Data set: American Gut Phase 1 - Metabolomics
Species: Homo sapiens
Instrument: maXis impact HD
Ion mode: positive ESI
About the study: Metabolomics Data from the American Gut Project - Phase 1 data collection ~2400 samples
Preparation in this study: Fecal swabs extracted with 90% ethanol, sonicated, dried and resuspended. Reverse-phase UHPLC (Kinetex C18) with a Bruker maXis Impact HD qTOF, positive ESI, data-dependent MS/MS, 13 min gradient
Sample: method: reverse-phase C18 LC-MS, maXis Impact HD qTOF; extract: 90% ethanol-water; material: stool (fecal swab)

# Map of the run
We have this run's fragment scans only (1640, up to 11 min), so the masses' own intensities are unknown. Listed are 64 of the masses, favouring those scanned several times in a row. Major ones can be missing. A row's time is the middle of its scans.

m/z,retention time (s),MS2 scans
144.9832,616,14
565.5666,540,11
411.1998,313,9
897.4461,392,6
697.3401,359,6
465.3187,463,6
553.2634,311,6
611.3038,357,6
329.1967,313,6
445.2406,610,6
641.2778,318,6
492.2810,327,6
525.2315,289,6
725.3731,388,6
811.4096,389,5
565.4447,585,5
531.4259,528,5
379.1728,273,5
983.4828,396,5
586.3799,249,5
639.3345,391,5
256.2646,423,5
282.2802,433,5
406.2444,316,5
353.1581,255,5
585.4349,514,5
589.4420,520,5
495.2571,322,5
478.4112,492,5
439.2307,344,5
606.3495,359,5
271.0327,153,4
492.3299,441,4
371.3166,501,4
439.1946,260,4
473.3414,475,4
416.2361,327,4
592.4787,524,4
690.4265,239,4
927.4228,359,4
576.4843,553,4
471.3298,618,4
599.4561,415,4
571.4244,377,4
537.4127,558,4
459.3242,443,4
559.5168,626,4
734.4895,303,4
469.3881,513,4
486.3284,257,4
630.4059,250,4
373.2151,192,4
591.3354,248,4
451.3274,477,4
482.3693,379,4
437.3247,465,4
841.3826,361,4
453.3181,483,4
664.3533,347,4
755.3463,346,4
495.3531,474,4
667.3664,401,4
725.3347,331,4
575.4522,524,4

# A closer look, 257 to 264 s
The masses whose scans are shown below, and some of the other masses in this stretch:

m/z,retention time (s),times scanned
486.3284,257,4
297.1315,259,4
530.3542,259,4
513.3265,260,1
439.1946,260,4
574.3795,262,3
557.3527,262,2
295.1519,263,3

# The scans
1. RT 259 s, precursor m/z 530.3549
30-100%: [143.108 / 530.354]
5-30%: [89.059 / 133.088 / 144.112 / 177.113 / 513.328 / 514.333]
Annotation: Ion formula C24H52NO11+; adduct and structure open. This scan alone may not settle the call.

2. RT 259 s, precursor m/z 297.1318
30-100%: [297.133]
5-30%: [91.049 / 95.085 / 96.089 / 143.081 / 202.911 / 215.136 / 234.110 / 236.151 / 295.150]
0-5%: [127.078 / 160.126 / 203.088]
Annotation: By mass alone: 143.081 C6H11N2O2+, 95.085 C7H11+.

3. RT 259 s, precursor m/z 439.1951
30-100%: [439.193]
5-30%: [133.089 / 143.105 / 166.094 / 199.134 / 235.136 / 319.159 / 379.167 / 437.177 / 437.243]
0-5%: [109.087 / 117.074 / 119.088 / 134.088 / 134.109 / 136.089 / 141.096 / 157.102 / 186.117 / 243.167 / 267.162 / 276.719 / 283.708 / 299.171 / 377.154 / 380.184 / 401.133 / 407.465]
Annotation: Ion formula probably C20H32NaO9+. This scan alone may not settle the call.

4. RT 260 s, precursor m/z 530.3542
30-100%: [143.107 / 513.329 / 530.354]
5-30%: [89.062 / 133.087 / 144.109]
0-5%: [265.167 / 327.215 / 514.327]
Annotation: [M+NH4]+ of C24H48O11; best candidate, uncertain: CCCCCC(=O)OCCOCCOCCOCCOCCOCCOCCOCCOCCO. Likely class: Fatty Acyls.
Fragment ions:
530.354: precursor
513.329: C24H49O11+ loss of NH3
143.107: C8H15O2+
Chance of each structure for C24H48O11 [M+NH4]+:
CCCCCC(=O)OCCOCCOCCOCCOCCOCCOCCOCCOCCO (69%)
other (31%)

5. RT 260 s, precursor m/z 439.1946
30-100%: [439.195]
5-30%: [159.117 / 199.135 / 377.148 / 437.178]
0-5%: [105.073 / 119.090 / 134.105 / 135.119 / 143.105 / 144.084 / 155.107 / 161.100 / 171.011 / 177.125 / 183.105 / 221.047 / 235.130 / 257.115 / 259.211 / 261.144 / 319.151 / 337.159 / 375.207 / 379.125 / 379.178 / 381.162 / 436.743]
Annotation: Ion formula probably C20H32NaO9+. This scan alone may not settle the call.

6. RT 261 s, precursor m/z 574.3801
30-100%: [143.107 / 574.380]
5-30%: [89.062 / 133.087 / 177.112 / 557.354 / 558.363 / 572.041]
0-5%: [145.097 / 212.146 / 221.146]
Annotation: Ion formula probably C26H56NO12+. This scan alone may not settle the call.
Fragment ions:
574.380: precursor
557.354: C26H53O12+ loss of NH3
143.107: C8H15O2+

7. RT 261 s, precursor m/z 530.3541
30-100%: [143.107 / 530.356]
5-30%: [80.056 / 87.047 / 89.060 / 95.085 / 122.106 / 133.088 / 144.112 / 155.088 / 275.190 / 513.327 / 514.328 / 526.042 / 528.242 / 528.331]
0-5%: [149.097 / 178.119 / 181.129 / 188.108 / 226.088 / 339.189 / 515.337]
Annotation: Ion formula probably C24H52NO11+.
Fragment ions:
530.356: precursor
513.327: C24H49O11+ loss of NH3
143.107: C8H15O2+
95.085: C7H11+
89.060: C4H9O2+

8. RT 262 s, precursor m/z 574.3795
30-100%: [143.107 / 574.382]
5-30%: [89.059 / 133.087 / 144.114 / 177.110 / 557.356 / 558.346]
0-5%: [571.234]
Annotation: Ion formula C26H56NO12+; adduct and structure open. This scan alone may not settle the call.
Fragment ions:
574.382: precursor
558.346: C25H52NO12+ loss of CH4
143.107: C8H15O2+
89.059: C4H9O2+

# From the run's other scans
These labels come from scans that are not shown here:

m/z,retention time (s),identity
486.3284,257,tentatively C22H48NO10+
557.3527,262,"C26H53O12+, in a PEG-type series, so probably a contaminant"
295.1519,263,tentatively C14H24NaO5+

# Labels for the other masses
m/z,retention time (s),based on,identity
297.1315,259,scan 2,unknown
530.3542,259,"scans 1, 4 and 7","tentatively CCCCCC(=O)OCCOCCOCCOCCOCCOCCOCCOCCOCCO, C24H48O11 [M+NH4]+, usually a lab contaminant"
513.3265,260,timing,"probably [M+H]+ of the molecule that gives 530.3542 (tentatively CCCCCC(=O)OCCOCCOCCOCCOCCOCCOCCOCCOCCO), usually a lab contaminant"
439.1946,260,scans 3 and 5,tentatively C20H32NaO9+
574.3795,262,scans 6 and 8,tentatively C26H56NO12+

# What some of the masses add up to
- At 259 s, 2 masses probably come from one molecule, tentatively CCCCCC(=O)OCCOCCOCCOCCOCCOCCOCCOCCOCCO (C24H48O11), usually a lab contaminant: 530.3542 [M+NH4]+ and 513.3265 [M+H]+.